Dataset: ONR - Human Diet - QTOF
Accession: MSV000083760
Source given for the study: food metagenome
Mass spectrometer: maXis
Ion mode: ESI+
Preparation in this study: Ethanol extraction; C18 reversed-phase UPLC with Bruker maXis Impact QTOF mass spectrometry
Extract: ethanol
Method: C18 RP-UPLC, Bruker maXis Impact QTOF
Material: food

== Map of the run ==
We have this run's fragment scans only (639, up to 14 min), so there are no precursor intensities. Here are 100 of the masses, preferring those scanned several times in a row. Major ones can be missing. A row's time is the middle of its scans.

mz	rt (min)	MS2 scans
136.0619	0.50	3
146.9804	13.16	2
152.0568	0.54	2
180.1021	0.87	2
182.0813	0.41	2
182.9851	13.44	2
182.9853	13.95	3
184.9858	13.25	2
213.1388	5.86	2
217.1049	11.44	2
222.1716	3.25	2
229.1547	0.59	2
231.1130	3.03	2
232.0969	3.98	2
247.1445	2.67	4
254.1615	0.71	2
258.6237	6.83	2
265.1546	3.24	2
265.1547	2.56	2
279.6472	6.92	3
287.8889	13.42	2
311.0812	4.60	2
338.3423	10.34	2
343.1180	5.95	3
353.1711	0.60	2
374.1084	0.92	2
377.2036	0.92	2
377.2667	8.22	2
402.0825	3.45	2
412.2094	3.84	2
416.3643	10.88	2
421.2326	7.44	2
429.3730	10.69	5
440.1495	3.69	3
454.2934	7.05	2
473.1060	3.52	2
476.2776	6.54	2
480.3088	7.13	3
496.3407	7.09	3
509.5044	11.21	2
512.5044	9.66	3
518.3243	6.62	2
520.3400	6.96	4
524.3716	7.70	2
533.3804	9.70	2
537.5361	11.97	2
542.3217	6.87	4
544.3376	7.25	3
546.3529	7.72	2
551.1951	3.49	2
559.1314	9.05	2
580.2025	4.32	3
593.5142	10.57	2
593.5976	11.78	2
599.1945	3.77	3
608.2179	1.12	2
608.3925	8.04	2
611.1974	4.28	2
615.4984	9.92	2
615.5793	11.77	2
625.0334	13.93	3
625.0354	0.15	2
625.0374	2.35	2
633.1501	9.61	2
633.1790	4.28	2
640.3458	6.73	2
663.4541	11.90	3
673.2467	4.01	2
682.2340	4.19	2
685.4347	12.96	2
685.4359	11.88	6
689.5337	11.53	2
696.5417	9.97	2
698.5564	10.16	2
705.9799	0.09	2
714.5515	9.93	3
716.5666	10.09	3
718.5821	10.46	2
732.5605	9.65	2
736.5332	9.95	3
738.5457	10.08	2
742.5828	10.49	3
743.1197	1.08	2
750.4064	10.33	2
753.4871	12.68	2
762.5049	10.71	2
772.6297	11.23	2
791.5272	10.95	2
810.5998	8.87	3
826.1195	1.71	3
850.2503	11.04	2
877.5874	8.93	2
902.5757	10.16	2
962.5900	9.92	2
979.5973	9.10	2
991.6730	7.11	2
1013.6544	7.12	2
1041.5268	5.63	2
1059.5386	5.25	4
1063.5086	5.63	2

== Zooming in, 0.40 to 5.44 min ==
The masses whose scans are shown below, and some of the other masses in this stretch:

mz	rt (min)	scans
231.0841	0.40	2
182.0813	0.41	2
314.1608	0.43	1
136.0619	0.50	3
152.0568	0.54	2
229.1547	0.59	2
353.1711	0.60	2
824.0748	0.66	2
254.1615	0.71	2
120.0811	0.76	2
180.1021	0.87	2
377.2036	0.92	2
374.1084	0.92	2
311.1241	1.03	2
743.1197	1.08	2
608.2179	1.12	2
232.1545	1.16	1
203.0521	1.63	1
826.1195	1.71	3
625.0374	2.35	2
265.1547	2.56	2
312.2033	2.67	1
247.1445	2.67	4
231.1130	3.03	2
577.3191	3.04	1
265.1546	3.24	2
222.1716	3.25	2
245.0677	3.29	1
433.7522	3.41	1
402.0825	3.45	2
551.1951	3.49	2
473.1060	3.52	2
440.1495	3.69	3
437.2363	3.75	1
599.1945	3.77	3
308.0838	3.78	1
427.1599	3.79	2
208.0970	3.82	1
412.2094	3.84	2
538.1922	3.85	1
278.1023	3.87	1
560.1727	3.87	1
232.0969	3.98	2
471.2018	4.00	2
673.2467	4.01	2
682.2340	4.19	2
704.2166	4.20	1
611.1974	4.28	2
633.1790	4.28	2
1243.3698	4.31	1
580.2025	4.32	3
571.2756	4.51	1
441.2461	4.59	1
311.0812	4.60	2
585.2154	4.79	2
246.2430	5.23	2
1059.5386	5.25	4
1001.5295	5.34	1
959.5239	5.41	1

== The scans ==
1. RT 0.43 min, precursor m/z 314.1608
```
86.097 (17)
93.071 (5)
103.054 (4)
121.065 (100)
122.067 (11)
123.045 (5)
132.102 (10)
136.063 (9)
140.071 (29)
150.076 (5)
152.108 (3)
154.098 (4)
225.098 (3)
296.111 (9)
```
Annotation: Tentative composition C15H24NO6+. This scan alone may not settle the call. Estimated probability 0.64.
Candidates for C15H23NO6 [M+H]+, with the chance of each:
  0.13 CNCCc1ccc(OC2OC(CO)C(O)C(O)C2O)cc1 (in silico)
  0.87 other
Annotated peaks:
  150.076 C5H12NO4+
  140.071 C7H10NO2+
  132.102 C6H14NO2+
  123.045 C7H7O2+
  121.065 C8H9O+
  103.054 C8H7+
  93.071 C7H9+
  86.097 C5H12N+

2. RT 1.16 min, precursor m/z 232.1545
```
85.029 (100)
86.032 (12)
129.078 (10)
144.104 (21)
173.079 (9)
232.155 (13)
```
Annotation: Ion formula C11H22NO4+; adduct and structure open. This scan alone may not settle the call. Estimated probability 0.96.
Annotated peaks:
  232.155 C11H22NO4+ (precursor)
  85.029 C4H5O2+

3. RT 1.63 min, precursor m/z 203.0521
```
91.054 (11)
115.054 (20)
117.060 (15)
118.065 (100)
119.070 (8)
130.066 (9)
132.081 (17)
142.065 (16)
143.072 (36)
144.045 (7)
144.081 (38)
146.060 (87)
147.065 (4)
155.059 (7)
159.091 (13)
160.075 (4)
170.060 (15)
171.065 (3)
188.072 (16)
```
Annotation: Small ions: 142.065 C10H8N+, 130.066 C9H8N+, 91.054 C7H7+.

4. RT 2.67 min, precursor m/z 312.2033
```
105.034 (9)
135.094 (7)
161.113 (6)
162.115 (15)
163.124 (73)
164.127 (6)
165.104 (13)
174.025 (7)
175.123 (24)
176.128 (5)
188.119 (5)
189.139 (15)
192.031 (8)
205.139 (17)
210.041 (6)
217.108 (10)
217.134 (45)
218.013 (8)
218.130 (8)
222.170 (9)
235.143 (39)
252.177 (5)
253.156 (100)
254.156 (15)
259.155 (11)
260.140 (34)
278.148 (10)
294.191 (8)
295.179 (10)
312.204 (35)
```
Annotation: Tentative composition C14H26N5O3+. Estimated probability 0.59.
Annotated peaks:
  312.204 C14H26N5O3+ (precursor)
  259.155 C14H19N4O+ (2 H2O + NH3 lost)
  253.156 C13H21N2O3+ (CH5N3 lost)
  235.143 C11H17N5O+•
  218.130 C12H16N3O+
  217.134 C13H17N2O+
  217.108 C11H13N4O+
  189.139 C12H17N2+
  188.119 C11H14N3+
  175.123 C11H15N2+
  165.104 C9H13N2O+
  163.124 C10H15N2+
  162.115 C10H14N2+•
  105.034 C7H5O+

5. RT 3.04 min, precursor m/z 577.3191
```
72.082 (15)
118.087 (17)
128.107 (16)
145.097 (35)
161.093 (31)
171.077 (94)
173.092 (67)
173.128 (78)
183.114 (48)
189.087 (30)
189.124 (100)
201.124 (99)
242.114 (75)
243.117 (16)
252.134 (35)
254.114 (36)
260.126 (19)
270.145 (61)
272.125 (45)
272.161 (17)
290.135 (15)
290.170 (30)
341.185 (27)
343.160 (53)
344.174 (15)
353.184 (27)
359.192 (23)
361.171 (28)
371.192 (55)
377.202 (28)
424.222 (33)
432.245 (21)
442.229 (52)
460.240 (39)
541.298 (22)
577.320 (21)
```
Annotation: [M+H]+ of C24H44N6O10; probably CC(NC(=O)C(NC(=O)C(CO)NC(=O)C(NC(=O)C(N)C(C)C)C(C)O)C(C)O)C(=O)NC(C(=O)O)C(C)C or a near isomer. Estimated probability 0.71.
Annotated peaks:
  577.320 C24H45N6O10+ (precursor)
  541.298 C24H41N6O8+ (2 H2O lost)
  424.222 C21H32N2O7+•
  371.192 C15H31O10+
  359.192 C14H31O10+
  353.184 C18H27NO6+•
  343.160 C13H27O10+
  341.185 C17H27NO6+•
  290.135 C11H20N3O6+
  272.161 C12H22N3O4+
  272.125 C11H18N3O5+
  270.145 C12H20N3O4+
  260.126 C10H18N3O5+
  254.114 C11H16N3O4+
  242.114 C10H16N3O4+
  201.124 C9H17N2O3+
  189.124 C8H17N2O3+
  183.114 C9H15N2O2+
  173.128 C8H17N2O2+
  173.092 C7H13N2O3+
  171.077 C7H11N2O3+
  161.093 C6H13N2O3+
  145.097 C6H13N2O2+
  128.107 C7H14NO+
  118.087 C5H12NO2+

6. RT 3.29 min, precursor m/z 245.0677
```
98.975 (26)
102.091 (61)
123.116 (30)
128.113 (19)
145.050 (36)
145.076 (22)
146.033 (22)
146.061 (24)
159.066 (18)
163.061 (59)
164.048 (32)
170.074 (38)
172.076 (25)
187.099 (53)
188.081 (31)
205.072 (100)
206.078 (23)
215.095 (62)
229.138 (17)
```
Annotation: Small ions: 172.076 C11H10NO+, 159.066 C7H11O4+, 102.091 C5H12NO+.

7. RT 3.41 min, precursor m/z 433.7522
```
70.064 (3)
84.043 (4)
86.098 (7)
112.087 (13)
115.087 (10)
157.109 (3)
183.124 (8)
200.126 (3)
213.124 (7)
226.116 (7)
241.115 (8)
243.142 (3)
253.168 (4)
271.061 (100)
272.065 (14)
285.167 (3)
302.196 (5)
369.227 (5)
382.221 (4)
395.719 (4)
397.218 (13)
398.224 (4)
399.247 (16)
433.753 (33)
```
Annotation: Small ions: 115.087 C5H11N2O+, 112.087 C5H10N3+.

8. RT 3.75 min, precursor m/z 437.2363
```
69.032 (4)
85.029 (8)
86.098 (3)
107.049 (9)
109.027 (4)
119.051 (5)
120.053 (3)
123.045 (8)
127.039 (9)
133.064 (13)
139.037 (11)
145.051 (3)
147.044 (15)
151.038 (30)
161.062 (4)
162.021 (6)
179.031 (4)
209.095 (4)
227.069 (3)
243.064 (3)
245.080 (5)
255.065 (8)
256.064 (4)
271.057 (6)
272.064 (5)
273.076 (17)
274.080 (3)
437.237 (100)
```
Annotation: Small ions: 123.045 C7H7O2+, 107.049 C7H7O+, 85.029 C4H5O2+.

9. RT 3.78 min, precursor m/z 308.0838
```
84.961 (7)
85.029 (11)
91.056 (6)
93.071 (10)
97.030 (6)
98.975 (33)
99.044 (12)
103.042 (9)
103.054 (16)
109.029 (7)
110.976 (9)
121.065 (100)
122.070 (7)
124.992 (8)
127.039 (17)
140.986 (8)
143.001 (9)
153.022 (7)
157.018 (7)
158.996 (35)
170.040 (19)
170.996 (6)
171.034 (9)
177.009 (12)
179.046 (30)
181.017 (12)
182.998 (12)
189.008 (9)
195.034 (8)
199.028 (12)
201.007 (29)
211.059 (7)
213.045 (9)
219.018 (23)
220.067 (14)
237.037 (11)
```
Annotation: Reads as calcium adduct ion (CaC10H22NO5S+). Estimated probability 0.56.

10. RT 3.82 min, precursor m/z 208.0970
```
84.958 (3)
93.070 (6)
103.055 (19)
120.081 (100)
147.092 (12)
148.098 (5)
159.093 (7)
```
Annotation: Likely N-acetylphenylalanine, CC(=O)NC(Cc1ccccc1)C(=O)O (C11H13NO3, [M+H]+). Estimated probability 0.87. Class: Carboxylic acids and derivatives.
Candidates for C11H13NO3 [M+H]+, with the chance of each:
  0.87 N-acetylphenylalanine, CC(=O)NC(Cc1ccccc1)C(=O)O
  0.13 other
Annotated peaks:
  120.081 C8H10N+ phenylalanine immonium
  103.055 C8H7+
  93.070 C7H9+ (piece *Cc1ccccc1)

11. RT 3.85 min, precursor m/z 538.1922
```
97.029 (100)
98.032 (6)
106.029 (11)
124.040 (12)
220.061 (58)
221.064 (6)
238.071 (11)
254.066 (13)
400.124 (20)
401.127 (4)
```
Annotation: [M+H]+ of C25H31NO12; a weak lead is O=C(OCC1(O)COC(OC2C(Oc3ccc(CCO)cc3)OC(CO)C(O)C2O)C1O)c1cccnc1 or something close to it. Estimated probability 0.56. Class: Organooxygen compounds.
Annotated peaks:
  254.066 C11H12NO6+
  238.071 C11H12NO5+
  220.061 C11H10NO4+
  124.040 C6H6NO2+
  106.029 C6H4NO+
  97.029 C5H5O2+

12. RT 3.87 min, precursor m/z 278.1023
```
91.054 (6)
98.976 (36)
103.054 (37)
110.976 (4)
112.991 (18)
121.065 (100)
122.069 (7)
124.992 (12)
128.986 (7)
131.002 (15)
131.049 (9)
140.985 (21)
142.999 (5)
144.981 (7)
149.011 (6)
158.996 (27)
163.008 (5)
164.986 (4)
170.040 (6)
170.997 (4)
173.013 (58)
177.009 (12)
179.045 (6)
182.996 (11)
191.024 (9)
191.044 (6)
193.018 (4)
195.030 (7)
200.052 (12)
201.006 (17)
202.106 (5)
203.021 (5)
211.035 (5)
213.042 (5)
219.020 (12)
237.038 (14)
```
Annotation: Tentative composition C14H16NO5+. Much of the strong signal is not assigned to this ion.

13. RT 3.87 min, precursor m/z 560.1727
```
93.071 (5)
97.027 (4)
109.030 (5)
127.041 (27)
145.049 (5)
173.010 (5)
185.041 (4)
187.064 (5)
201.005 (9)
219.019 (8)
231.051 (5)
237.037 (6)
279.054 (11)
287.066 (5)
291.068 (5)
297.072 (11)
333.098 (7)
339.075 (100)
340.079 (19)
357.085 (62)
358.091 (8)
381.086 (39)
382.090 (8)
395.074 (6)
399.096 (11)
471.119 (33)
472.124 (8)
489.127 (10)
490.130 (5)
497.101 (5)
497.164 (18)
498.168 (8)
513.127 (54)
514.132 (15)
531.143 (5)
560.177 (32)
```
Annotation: Appears at about the same time as scan 11, and together they fit one molecule, C25H31NO12, as [M+H]+ there and [M+Na]+ here. That would make the ion C25H31NNaO12+.

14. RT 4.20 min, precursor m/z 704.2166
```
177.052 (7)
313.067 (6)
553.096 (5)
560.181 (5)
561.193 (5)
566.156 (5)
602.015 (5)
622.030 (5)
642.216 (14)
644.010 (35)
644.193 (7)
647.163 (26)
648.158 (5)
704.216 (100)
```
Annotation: Tentative composition C31H39NNaO16+. Another ion of the same compound would help confirm this.

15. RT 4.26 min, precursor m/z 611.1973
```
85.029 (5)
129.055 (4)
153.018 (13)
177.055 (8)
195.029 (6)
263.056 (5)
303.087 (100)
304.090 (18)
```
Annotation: [M+H]+ of C28H34O15; a weak lead is Hesperidin, COc1ccc(C2CC(=O)c3c(O)cc(OC4OC(COC5OC(C)C(O)C(O)C5O)C(O)C(O)C4O)cc3O2)cc1O or something close to it. Estimated probability 0.52. Class: Flavonoids.
Annotated peaks:
  303.087 C16H15O6+
  263.056 C13H11O6+
  195.029 C9H7O5+
  177.055 C10H9O3+
  153.018 C7H5O4+
  85.029 C4H5O2+

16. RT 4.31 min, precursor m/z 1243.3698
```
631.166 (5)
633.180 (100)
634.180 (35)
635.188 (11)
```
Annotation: Elutes with scan 15, and together they fit one molecule, C28H34O15, as [M+H]+ there and [2M+Na]+ here. That would make the ion C56H68NaO30+.

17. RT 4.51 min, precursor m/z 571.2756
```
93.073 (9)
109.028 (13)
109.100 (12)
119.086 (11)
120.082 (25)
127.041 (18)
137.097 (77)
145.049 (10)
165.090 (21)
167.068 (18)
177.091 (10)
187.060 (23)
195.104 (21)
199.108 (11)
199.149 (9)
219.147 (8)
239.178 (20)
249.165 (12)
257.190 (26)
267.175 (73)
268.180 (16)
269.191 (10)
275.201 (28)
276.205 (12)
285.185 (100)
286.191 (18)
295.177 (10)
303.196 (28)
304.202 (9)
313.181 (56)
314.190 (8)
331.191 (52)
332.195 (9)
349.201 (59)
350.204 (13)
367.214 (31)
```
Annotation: Small ions: 137.097 C9H13O+, 119.086 C9H11+.

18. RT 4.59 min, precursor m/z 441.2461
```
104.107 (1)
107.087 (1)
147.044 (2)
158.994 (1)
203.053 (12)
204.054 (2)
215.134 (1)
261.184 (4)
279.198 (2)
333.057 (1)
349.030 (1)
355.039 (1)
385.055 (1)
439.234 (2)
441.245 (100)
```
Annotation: Likely formula C21H38O8 ([M+Na]+, ion C21H38NaO8+). This scan alone may not settle the call. Estimated probability 0.92.
Annotated peaks:
  441.245 C21H38NaO8+ (precursor)
  261.184 C15H26NaO2+
  203.053 C6H12NaO6+
  158.994 C5H3O6+
  147.044 C9H7O2+

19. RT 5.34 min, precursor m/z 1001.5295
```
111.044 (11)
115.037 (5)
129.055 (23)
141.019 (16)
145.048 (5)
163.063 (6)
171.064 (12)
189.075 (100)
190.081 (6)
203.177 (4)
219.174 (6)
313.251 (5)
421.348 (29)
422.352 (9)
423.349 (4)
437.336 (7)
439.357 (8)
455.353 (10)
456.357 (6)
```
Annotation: Tentative composition C50H81O20+. Estimated probability 0.75.
Annotated peaks:
  455.353 C30H47O3+
  423.349 C26H47O4+
  421.348 C30H45O+
  219.174 C15H23O+
  189.075 C8H13O5+
  141.019 C6H5O4+
  129.055 C6H9O3+
  111.044 C6H7O2+

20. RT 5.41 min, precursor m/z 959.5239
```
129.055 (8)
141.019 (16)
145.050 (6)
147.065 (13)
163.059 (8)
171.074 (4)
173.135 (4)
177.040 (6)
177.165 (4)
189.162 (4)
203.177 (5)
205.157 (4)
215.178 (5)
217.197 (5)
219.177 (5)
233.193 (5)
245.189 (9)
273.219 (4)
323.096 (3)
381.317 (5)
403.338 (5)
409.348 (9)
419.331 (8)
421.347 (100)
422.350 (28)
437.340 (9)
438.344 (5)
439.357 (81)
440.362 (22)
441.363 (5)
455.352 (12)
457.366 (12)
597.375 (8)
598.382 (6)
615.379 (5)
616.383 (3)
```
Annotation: [M+H]+ of C48H78O19; a weak lead is CC1OC(OC2C(O)C3(C)CCC4(C)C(=CCC5C6(C)CCC(OC7OC(C(=O)O)C(O)C(O)C7OC7OC(CO)C(O)C(O)C7O)C(C)(CO)C6CCC54C)C3CC2(C)C)C(O)C(O)C1O or something close to it. Estimated probability 0.51.
Annotated peaks:
  439.357 C30H47O2+
  421.347 C30H45O+
  419.331 C30H43O+
  409.348 C29H45O+
  403.338 C30H43+
  381.317 C27H41O+
  177.165 C13H21+
  177.040 C6H9O6+
  147.065 C6H11O4+
  145.050 C6H9O4+
  141.019 C6H5O4+
  129.055 C6H9O3+

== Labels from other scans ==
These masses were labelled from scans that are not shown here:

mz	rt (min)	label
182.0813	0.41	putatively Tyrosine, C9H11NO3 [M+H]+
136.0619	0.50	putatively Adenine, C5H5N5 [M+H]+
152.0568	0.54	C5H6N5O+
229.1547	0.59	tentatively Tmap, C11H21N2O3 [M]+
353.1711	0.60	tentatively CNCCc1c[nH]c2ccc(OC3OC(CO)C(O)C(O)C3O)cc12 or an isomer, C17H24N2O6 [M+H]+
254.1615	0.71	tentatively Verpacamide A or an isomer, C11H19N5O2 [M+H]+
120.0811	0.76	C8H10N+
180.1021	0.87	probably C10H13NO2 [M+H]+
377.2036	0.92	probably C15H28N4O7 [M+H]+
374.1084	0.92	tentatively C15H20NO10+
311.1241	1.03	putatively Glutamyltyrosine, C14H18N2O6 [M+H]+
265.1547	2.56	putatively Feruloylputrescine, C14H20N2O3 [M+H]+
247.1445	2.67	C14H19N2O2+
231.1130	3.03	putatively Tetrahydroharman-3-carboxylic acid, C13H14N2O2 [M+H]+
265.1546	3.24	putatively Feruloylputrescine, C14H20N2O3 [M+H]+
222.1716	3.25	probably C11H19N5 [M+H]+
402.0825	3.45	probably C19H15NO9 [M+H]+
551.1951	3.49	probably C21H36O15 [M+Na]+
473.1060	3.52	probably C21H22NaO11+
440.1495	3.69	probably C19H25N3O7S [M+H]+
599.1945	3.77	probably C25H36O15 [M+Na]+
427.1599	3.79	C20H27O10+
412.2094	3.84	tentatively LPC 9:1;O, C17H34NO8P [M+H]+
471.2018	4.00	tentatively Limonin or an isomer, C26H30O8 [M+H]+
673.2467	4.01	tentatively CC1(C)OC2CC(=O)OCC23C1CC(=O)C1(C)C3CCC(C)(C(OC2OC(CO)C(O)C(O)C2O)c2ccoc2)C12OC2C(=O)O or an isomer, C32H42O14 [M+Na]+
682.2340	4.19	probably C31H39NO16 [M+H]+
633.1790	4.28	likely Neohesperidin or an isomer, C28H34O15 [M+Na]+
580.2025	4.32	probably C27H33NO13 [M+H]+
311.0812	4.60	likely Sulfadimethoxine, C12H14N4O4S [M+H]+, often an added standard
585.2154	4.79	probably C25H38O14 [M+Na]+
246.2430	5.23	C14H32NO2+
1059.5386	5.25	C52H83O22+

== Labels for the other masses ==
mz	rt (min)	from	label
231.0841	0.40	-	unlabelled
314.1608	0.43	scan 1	tentatively C15H24NO6+
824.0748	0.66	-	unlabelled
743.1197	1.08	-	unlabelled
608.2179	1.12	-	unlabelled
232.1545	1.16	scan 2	probably C11H22NO4+
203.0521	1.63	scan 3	unlabelled
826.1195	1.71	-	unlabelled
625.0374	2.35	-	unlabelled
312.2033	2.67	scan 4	tentatively C14H26N5O3+
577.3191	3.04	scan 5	likely CC(NC(=O)C(NC(=O)C(CO)NC(=O)C(NC(=O)C(N)C(C)C)C(C)O)C(C)O)C(=O)NC(C(=O)O)C(C)C or an isomer, C24H44N6O10 [M+H]+
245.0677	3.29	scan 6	unlabelled
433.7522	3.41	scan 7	unlabelled
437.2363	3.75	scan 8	unlabelled
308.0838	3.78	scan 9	probably a calcium adduct ion
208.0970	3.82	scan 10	likely N-acetylphenylalanine, C11H13NO3 [M+H]+
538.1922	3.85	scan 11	tentatively O=C(OCC1(O)COC(OC2C(Oc3ccc(CCO)cc3)OC(CO)C(O)C2O)C1O)c1cccnc1 or an isomer, C25H31NO12 [M+H]+
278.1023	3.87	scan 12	tentatively C14H16NO5+ (the spectrum may be mixed)
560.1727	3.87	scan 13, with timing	probably [M+Na]+ of the molecule that gives 538.1922 (C25H31NO12)
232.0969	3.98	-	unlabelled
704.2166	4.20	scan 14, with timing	probably [M+Na]+ of the molecule that gives 682.2340 (C31H39NO16)
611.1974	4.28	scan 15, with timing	tentatively Hesperidin or an isomer, C28H34O15 [M+H]+, though it may just be [M+H]+ of the molecule that gives 633.1790 (likely Neohesperidin or an isomer)
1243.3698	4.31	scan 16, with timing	probably [2M+Na]+ of the molecule that gives 633.1790 (likely Neohesperidin or an isomer)
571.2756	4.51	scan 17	unlabelled
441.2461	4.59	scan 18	probably C21H38O8 [M+Na]+
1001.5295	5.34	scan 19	tentatively C50H81O20+
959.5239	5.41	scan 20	tentatively CC1OC(OC2C(O)C3(C)CCC4(C)C(=CCC5C6(C)CCC(OC7OC(C(=O)O)C(O)C(O)C7OC7OC(CO)C(O)C(O)C7O)C(C)(CO)C6CCC54C)C3CC2(C)C)C(O)C(O)C1O or an isomer, C48H78O19 [M+H]+

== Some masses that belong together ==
- At 3.85 min, 2 masses probably come from one molecule, tentatively O=C(OCC1(O)COC(OC2C(Oc3ccc(CCO)cc3)OC(CO)C(O)C2O)C1O)c1cccnc1 or an isomer (C25H31NO12): 538.1922 [M+H]+ and 560.1727 [M+Na]+.
- At 4.19 min, 2 masses probably come from one molecule, C31H39NO16: 682.2340 [M+H]+ and 704.2166 [M+Na]+.
- At 4.28 min, 2 masses probably come from one molecule, likely Neohesperidin or an isomer (C28H34O15): 633.1790 [M+Na]+ and 1243.3698 [2M+Na]+.